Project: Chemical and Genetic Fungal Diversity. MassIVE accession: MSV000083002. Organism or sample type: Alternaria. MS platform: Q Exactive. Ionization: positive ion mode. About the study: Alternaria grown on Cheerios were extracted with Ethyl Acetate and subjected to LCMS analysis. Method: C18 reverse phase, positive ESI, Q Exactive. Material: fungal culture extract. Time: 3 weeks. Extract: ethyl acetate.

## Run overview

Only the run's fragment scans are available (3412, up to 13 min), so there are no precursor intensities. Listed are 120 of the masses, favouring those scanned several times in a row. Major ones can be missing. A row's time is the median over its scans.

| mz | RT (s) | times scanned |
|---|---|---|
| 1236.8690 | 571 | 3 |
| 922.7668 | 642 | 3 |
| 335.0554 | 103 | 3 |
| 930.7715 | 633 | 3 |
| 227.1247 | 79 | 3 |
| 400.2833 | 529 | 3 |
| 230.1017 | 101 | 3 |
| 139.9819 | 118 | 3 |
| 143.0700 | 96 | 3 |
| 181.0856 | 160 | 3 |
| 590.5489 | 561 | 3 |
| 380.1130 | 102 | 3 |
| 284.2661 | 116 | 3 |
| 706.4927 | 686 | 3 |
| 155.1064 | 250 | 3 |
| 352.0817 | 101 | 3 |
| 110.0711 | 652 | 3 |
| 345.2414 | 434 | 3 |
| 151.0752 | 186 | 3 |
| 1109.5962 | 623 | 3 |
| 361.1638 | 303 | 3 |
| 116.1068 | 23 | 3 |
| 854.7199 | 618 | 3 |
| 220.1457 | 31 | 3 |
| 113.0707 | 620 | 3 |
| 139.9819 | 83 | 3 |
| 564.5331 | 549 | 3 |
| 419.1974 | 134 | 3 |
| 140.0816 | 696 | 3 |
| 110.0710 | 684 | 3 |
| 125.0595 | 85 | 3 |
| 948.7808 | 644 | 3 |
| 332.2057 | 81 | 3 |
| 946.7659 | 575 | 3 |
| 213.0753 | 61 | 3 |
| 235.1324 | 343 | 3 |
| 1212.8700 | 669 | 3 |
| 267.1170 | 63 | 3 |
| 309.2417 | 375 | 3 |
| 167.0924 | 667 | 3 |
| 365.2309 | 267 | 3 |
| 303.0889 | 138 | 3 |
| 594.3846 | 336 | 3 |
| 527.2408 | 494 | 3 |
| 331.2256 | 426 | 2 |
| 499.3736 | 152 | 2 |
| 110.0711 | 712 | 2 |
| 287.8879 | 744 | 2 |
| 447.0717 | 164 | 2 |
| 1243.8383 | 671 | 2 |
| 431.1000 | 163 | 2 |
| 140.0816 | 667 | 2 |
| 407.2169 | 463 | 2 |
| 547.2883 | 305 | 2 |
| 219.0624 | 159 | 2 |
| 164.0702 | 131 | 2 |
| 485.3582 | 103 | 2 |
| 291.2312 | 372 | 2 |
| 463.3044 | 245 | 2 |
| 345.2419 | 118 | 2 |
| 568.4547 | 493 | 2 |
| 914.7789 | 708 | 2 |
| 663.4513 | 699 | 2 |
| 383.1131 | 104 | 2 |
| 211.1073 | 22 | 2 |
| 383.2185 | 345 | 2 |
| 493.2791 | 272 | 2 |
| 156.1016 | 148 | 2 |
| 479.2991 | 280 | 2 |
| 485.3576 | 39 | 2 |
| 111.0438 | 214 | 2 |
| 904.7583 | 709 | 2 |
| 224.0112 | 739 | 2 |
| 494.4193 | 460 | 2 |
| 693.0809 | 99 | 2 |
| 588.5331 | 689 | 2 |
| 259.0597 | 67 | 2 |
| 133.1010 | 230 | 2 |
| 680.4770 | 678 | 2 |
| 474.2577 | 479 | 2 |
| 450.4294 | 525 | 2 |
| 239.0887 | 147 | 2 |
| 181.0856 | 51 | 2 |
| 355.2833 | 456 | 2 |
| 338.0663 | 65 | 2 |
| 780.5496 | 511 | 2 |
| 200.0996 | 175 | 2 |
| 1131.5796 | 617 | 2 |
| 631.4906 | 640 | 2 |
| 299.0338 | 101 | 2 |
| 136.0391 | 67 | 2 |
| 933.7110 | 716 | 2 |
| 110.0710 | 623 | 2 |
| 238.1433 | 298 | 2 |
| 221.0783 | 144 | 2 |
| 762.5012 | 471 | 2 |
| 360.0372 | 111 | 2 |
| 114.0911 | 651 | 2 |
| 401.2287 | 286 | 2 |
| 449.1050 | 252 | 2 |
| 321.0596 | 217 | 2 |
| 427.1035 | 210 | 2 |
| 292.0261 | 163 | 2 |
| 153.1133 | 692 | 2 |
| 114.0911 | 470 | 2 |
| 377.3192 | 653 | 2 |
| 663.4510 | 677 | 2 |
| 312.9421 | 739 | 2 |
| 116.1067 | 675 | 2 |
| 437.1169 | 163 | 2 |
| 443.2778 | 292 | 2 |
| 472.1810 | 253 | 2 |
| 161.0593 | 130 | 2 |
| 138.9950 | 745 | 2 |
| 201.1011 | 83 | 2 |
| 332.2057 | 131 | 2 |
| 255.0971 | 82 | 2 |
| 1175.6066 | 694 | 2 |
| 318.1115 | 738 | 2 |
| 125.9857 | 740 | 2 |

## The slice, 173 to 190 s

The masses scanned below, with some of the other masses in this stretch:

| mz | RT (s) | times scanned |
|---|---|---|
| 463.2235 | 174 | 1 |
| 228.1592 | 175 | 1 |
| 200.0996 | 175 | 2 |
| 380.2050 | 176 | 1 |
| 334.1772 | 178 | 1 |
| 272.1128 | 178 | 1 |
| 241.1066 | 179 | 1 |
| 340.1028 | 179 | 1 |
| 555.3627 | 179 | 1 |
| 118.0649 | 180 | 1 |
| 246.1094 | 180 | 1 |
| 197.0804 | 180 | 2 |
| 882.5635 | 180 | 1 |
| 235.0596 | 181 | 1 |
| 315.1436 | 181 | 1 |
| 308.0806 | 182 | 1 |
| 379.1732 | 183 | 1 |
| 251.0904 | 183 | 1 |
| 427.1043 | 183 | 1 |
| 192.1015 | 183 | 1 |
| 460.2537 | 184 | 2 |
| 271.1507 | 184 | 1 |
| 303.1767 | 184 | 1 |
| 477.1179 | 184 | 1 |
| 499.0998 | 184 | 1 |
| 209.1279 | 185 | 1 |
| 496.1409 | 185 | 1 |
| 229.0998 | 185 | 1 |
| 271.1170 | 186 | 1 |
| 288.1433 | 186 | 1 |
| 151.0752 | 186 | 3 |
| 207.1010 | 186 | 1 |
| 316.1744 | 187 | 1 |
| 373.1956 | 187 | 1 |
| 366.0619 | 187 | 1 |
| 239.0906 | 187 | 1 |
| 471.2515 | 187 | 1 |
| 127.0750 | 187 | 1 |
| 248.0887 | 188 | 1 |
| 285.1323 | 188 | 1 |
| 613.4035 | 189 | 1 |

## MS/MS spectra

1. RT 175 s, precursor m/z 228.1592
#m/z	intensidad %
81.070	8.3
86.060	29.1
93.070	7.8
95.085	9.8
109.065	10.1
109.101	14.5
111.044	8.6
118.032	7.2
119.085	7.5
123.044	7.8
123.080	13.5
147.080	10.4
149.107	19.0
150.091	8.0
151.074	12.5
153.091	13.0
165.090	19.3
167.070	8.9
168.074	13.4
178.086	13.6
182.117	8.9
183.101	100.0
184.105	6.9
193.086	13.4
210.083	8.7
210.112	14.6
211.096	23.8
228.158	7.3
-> Tentative composition C12H22NO3+. Estimated probability 0.89.
Fragment ions: 228.158: C12H22NO3+ precursor; 183.101: C10H15O3+ loss of C2H7N; 182.117: C10H16NO2+ loss of C2H6O; 165.090: C10H13O2+; 153.091: C9H13O2+ loss of C3H9NO; 150.091: C9H12NO+; 147.080: C10H11O+; 123.080: C8H11O+; 123.044: C7H7O2+; 119.085: C9H11+; 111.044: C6H7O2+; 109.101: C8H13+; 109.065: C7H9O+; 95.085: C7H11+; 93.070: C7H9+; 86.060: C4H8NO+; 81.070: C6H9+

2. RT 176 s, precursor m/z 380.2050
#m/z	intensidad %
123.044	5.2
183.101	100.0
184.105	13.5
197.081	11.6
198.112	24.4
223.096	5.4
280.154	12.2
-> Fragments with one fitting formula: 123.044 C7H7O2+. Formula candidates: C20H30NO6+ 0.23. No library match.

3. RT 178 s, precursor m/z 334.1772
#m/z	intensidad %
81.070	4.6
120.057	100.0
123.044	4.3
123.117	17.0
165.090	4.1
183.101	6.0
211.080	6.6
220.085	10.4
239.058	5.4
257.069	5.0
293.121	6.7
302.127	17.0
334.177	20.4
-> Likely formula C16H28ClNO4 ([M+H]+, ion C16H29ClNO4+). This scan alone may not settle the call. Estimated probability 0.71.
Possible structures for C16H28ClNO4 [M+H]+ (probability): CC1(C)CC(OC(=O)CCCC(=O)O)CC(C)(C)N1CCCl (in silico), p=10%; not listed, p=90%
Fragment ions: 334.177: C16H29ClNO4+ precursor; 302.127: C15H23ClO4+•; 183.101: C10H15O3+; 165.090: C10H13O2+; 123.117: C9H15+; 123.044: C7H7O2+; 120.057: C5H11ClN+; 81.070: C6H9+

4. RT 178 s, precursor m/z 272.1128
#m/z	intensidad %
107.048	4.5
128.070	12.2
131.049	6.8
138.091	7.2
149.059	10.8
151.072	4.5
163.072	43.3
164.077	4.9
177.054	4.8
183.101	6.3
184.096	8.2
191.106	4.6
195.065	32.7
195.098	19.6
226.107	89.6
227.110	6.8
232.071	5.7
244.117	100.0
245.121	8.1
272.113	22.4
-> Tentative composition C12H18NO6+. This scan alone may not settle the call. Estimated probability 0.85.
Fragment ions: 272.113: C12H18NO6+ precursor; 244.117: C11H18NO5+ loss of CO; 226.107: C11H16NO4+ loss of CH2O2; 195.065: C10H11O4+ loss of C2H7NO2; 184.096: C9H14NO3+ loss of C3H4O3; 183.101: C10H15O3+ loss of C2H3NO3; 177.054: C10H9O3+; 149.059: C9H9O2+; 138.091: C8H12NO+; 131.049: C9H7O+; 128.070: C6H10NO2+

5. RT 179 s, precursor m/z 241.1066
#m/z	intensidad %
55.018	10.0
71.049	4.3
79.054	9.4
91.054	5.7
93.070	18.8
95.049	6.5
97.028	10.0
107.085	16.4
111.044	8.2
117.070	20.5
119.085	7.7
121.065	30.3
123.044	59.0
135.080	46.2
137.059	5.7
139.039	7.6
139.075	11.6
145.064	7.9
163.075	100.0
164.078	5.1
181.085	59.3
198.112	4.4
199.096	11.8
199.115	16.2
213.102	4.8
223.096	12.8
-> Likely formula C12H16O5 ([M+H]+, ion C12H17O5+). Estimated probability 0.98.
Fragment ions: 223.096: C12H15O4+ loss of H2O; 199.096: C10H15O4+ loss of C2H2O; 181.085: C10H13O3+ loss of C2H4O2; 163.075: C10H11O2+ loss of C2H6O3; 145.064: C10H9O+; 139.075: C8H11O2+; 139.039: C7H7O3+; 137.059: C8H9O2+; 135.080: C9H11O+; 123.044: C7H7O2+; 121.065: C8H9O+; 119.085: C9H11+; 117.070: C9H9+; 111.044: C6H7O2+; 107.085: C8H11+; 97.028: C5H5O2+; 95.049: C6H7O+; 93.070: C7H9+; 91.054: C7H7+; 79.054: C6H7+; 71.049: C4H7O+; 55.018: C3H3O+

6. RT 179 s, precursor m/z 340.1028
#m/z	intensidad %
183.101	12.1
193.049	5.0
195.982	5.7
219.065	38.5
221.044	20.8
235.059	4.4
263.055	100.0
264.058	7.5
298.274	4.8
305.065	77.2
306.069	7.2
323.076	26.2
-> Likely formula C15H14O8 ([M+NH4]+, ion C15H18NO8+). Estimated probability 0.98.
Fragment ions: 323.076: C15H15O8+ loss of NH3; 305.065: C15H13O7+ loss of H2O + NH3; 263.055: C13H11O6+ loss of C2H7NO2; 235.059: C12H11O5+; 221.044: C11H9O5+; 219.065: C12H11O4+; 193.049: C10H9O4+; 183.101: C10H15O3+

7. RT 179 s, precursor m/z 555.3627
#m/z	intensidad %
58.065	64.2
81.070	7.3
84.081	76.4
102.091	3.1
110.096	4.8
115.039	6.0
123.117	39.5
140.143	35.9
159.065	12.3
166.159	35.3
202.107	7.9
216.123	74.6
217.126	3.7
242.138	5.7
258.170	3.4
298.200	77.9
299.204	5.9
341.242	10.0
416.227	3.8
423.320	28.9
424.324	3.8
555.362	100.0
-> Likely formula C29H50N2O8 ([M+H]+, ion C29H51N2O8+). Estimated probability 0.90.
Fragment ions: 555.362: C29H51N2O8+ precursor; 423.320: C24H43N2O4+; 416.227: C20H34NO8+; 341.242: C18H33N2O4+; 298.200: C16H28NO4+; 258.170: C13H24NO4+; 242.138: C12H20NO4+; 216.123: C10H18NO4+; 202.107: C9H16NO4+; 166.159: C11H20N+; 159.065: C7H11O4+; 140.143: C9H18N+; 123.117: C9H15+; 115.039: C5H7O3+; 110.096: C7H12N+; 102.091: C5H12NO+; 84.081: C5H10N+; 81.070: C6H9+; 58.065: C3H8N+

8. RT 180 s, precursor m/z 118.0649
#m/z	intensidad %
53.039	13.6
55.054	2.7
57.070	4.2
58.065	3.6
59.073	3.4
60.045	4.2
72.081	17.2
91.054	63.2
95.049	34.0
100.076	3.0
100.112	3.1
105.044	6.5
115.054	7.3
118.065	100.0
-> Composition C8H8N+; not identified further. Estimated probability 1.00.
Fragment ions: 118.065: C8H8N+ precursor; 91.054: C7H7+ loss of HCN; 53.039: C4H5+ loss of C4H3N

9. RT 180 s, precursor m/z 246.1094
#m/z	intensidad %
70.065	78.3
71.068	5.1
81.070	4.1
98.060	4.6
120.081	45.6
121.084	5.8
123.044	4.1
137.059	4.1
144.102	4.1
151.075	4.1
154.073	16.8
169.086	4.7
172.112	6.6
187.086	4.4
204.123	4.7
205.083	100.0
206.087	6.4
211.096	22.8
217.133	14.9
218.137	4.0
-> Tentative composition C12H17NNaO3+. This ion alone may not settle the call. Estimated probability 0.85.
Fragment ions: 205.083: C10H14NaO3+ loss of C2H3N; 172.112: C12H14N+; 169.086: C9H13O3+ loss of C3H4NNa; 151.075: C9H11O2+ loss of C3H6NNaO; 144.102: C7H14NO2+; 137.059: C8H9O2+; 123.044: C7H7O2+; 120.081: C8H10N+; 98.060: C5H8NO+; 81.070: C6H9+; 70.065: C4H8N+

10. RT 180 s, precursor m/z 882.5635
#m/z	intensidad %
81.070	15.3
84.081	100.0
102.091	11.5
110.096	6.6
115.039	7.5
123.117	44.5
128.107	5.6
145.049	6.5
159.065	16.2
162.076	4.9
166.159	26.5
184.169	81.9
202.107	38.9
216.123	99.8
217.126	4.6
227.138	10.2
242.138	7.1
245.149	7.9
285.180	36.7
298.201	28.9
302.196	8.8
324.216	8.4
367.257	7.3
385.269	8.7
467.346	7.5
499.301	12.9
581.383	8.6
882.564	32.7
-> Fragments with one fitting formula: 166.159 C11H20N+, 159.065 C7H11O4+, 145.049 C6H9O4+, 128.107 C7H14NO+, 123.117 C9H15+, 115.039 C5H7O3+, 110.096 C7H12N+, 102.091 C5H12NO+, 84.081 C5H10N+, 81.070 C6H9+. Possible markers: 84.081 (lysine or pipecolate immonium). No formula scored well. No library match.

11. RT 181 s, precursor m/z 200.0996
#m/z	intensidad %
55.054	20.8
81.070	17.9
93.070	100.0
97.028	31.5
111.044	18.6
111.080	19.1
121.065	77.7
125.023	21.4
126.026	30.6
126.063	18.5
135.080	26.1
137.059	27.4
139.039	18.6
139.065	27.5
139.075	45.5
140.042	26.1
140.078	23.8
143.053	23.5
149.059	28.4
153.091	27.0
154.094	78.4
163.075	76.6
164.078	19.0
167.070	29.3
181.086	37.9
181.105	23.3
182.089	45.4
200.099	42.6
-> Likely formula C10H14O4 ([M+H]+, ion C10H15O4+). The selected precursor is its M+1 isotope peak. Estimated probability 0.89.

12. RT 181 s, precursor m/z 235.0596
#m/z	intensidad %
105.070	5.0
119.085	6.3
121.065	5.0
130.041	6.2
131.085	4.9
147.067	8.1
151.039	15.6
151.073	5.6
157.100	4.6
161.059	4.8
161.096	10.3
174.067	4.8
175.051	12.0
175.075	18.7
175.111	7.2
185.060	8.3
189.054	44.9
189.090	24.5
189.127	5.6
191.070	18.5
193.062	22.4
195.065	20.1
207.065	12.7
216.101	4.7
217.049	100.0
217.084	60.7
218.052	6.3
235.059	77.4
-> Likely formula C12H10O5 ([M+H]+, ion C12H11O5+). Estimated probability 0.77.
Fragment ions: 235.059: C12H11O5+ precursor; 217.049: C12H9O4+ loss of H2O; 207.065: C11H11O4+ loss of CO; 191.070: C11H11O3+ loss of CO2; 189.054: C11H9O3+ loss of CH2O2; 161.059: C10H9O2+ loss of C2H2O3; 151.039: C8H7O3+ loss of C4H4O2; 121.065: C8H9O+; 119.085: C9H11+; 105.070: C8H9+

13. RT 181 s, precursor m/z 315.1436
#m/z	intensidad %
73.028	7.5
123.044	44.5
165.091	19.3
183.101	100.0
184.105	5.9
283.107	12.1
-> Tentative composition C15H23O7+. Estimated probability 0.54.
Possible structures for C15H22O7 [M+H]+ (probability): CC(CCc1ccc(O)cc1O)OC1OCC(O)C(O)C1O, p=11%; CC1=CC(=O)OC2CC(OC3OCC(O)C(O)C3O)CCC12, p=3%; not listed, p=86%
Fragment ions: 183.101: C10H15O3+; 165.091: C10H13O2+; 123.044: C7H7O2+; 73.028: C3H5O2+

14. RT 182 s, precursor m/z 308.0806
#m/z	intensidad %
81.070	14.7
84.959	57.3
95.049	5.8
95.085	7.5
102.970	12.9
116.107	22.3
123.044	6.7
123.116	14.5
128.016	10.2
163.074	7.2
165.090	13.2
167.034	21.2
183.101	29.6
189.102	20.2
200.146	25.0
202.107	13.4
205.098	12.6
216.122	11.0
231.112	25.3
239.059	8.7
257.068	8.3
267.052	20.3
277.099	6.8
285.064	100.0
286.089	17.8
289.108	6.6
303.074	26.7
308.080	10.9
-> Fragments with one fitting formula: 123.116 C9H15+, 123.044 C7H7O2+, 116.107 C6H14NO+, 95.085 C7H11+, 95.049 C6H7O+, 81.070 C6H9+. No formula scored well. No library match.

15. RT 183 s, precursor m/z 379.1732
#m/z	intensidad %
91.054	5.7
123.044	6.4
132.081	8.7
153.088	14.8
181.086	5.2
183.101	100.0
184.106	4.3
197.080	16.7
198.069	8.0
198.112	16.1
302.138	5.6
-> Likely formula C20H26O7 ([M+H]+, ion C20H27O7+). Estimated probability 0.71.
Possible structures for C20H26O7 [M+H]+ (probability): CC(=O)CC1CCCC=CC(=O)OC(CC(C)=O)CCC(=O)C=CC(=O)O1 (in silico), p=15%; 4,7,9,9'-Tetrahydroxy-3,3'-dimethoxy-8-O-4'-neolignan, COc1cc(C(O)C(CO)Oc2ccc(CCCO)cc2OC)ccc1O, p=5%; not listed, p=80%
Fragment ions: 197.080: C10H13O4+; 183.101: C10H15O3+; 181.086: C10H13O3+; 123.044: C7H7O2+; 91.054: C7H7+

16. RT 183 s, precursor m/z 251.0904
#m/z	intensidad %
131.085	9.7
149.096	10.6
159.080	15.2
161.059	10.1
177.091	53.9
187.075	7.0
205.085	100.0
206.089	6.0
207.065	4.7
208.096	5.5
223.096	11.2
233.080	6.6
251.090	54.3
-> Likely formula C13H14O5 ([M+H]+, ion C13H15O5+). Estimated probability 0.84.
Fragment ions: 251.090: C13H15O5+ precursor; 233.080: C13H13O4+ loss of H2O; 223.096: C12H15O4+ loss of CO; 207.065: C11H11O4+ loss of C2H4O; 205.085: C12H13O3+ loss of CH2O2; 187.075: C12H11O2+ loss of CH2O2 + H2O; 177.091: C11H13O2+ loss of C2H2O3; 161.059: C10H9O2+ loss of C3H6O3; 159.080: C11H11O+ loss of C2H4O4; 149.096: C10H13O+; 131.085: C10H11+

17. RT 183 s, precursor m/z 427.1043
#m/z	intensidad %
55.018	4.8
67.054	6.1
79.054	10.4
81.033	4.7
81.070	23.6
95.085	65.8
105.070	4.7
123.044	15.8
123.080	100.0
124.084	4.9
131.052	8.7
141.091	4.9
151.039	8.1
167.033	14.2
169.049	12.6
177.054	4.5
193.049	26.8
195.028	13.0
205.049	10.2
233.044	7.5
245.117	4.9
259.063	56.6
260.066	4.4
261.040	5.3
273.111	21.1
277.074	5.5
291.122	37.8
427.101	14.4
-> Likely formula C19H22O9S ([M+H]+, ion C19H23O9S+). Estimated probability 0.99.
Possible structures for C19H22O9S [M+H]+ (probability): CC1CCCC(S(=O)CC(=O)C(=O)O)CC(=O)c2c(O)cc(O)cc2CC(=O)O1 (in silico), p=7%; Cyclosulfoxicurvularin, CC1CCCC2C(C(=O)c3c(O)cc(O)cc3CC(=O)O1)C(O)(C(=O)O)C[S+]2[O-], p=5%; not listed, p=88%
Fragment ions: 427.101: C19H23O9S+ precursor; 291.122: C16H19O5+; 277.074: C11H17O6S+; 273.111: C16H17O4+; 261.040: C13H9O6+; 259.063: C11H15O5S+; 245.117: C15H17O3+; 233.044: C12H9O5+; 205.049: C11H9O4+; 195.028: C9H7O5+; 193.049: C10H9O4+; 177.054: C10H9O3+; 169.049: C8H9O4+; 167.033: C8H7O4+; 151.039: C8H7O3+; 141.091: C8H13O2+; 131.052: C6H11OS+; 123.080: C8H11O+; 123.044: C7H7O2+; 105.070: C8H9+; 95.085: C7H11+; 81.070: C6H9+; 81.033: C5H5O+; 79.054: C6H7+; 67.054: C5H7+; 55.018: C3H3O+

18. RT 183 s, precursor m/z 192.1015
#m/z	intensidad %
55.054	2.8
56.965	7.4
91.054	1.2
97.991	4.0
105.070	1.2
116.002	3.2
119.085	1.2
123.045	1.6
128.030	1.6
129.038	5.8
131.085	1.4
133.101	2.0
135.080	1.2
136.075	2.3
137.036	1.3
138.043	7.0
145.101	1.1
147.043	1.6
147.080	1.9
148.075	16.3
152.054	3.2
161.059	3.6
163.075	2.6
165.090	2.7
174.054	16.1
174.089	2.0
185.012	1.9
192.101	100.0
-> Tentative composition C11H14NO2+.

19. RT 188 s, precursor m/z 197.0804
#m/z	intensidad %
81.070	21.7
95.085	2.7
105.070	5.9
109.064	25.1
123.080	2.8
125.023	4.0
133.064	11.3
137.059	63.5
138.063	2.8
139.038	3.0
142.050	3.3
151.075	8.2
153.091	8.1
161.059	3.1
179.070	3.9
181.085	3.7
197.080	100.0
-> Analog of Terrein (CCCC1CC(=O)C(=O)C1=O); mass difference +42.0106, +C2H2O. 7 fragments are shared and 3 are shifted. Ion C10H13O4+, neutral C10H12O4. The scaffold is a hypothesis.
Fragment ions: 197.080: C10H13O4+ precursor; 179.070: C10H11O3+ loss of H2O; 161.059: C10H9O2+ loss of 2 H2O; 151.075: C9H11O2+ loss of CH2O2; 137.059: C8H9O2+ loss of C2H4O2; 133.064: C9H9O+ loss of CH2O2 + H2O; 123.080: C8H11O+ loss of C2H2O3; 109.064: C7H9O+ loss of C3H4O3; 81.070: C6H9+

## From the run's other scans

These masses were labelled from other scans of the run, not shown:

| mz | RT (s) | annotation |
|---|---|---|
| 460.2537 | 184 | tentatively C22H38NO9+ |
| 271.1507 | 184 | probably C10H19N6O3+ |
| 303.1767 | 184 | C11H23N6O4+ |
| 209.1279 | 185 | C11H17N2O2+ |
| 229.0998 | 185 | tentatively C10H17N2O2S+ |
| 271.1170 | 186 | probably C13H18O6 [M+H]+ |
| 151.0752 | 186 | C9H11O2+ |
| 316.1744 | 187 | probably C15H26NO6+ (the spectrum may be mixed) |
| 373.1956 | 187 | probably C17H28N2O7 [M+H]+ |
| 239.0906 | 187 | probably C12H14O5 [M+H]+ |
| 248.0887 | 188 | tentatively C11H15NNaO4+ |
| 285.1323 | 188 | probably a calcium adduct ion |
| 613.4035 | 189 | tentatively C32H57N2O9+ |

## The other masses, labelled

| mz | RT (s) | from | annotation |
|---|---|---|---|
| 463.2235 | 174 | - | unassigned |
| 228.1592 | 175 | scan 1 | tentatively C12H22NO3+ |
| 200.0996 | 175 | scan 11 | perhaps an isotope peak of C10H15O4+ |
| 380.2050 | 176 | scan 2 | unassigned |
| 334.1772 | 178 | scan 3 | probably C16H28ClNO4 [M+H]+ |
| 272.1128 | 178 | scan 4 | tentatively C12H18NO6+ |
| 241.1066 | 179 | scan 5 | probably C12H16O5 [M+H]+ |
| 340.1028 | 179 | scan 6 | probably C15H14O8 [M+NH4]+ |
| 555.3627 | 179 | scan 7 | probably C29H50N2O8 [M+H]+ |
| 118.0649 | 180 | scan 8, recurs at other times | C8H8N+ (perhaps background, or a peak's tail) |
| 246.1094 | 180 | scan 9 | tentatively C12H17NNaO3+ |
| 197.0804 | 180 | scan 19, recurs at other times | C10H13O4+ (perhaps background, or a peak's tail) |
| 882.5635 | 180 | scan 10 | unassigned |
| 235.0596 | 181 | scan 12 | probably C12H10O5 [M+H]+ |
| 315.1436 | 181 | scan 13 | tentatively C15H23O7+ |
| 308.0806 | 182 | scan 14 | unassigned |
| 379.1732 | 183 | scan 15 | probably C20H26O7 [M+H]+ |
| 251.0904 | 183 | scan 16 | probably C13H14O5 [M+H]+ |
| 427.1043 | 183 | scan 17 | probably C19H22O9S [M+H]+ |
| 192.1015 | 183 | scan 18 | tentatively C11H14NO2+ |
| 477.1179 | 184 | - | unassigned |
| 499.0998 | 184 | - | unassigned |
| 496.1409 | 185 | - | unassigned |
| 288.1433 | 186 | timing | probably [M+NH4]+ of the molecule that gives 271.1170 (C13H18O6) |
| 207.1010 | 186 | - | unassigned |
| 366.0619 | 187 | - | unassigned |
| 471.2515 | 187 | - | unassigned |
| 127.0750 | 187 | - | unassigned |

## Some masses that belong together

- At 186 s, 2 masses probably come from one molecule, C13H18O6: 271.1170 [M+H]+ and 288.1433 [M+NH4]+.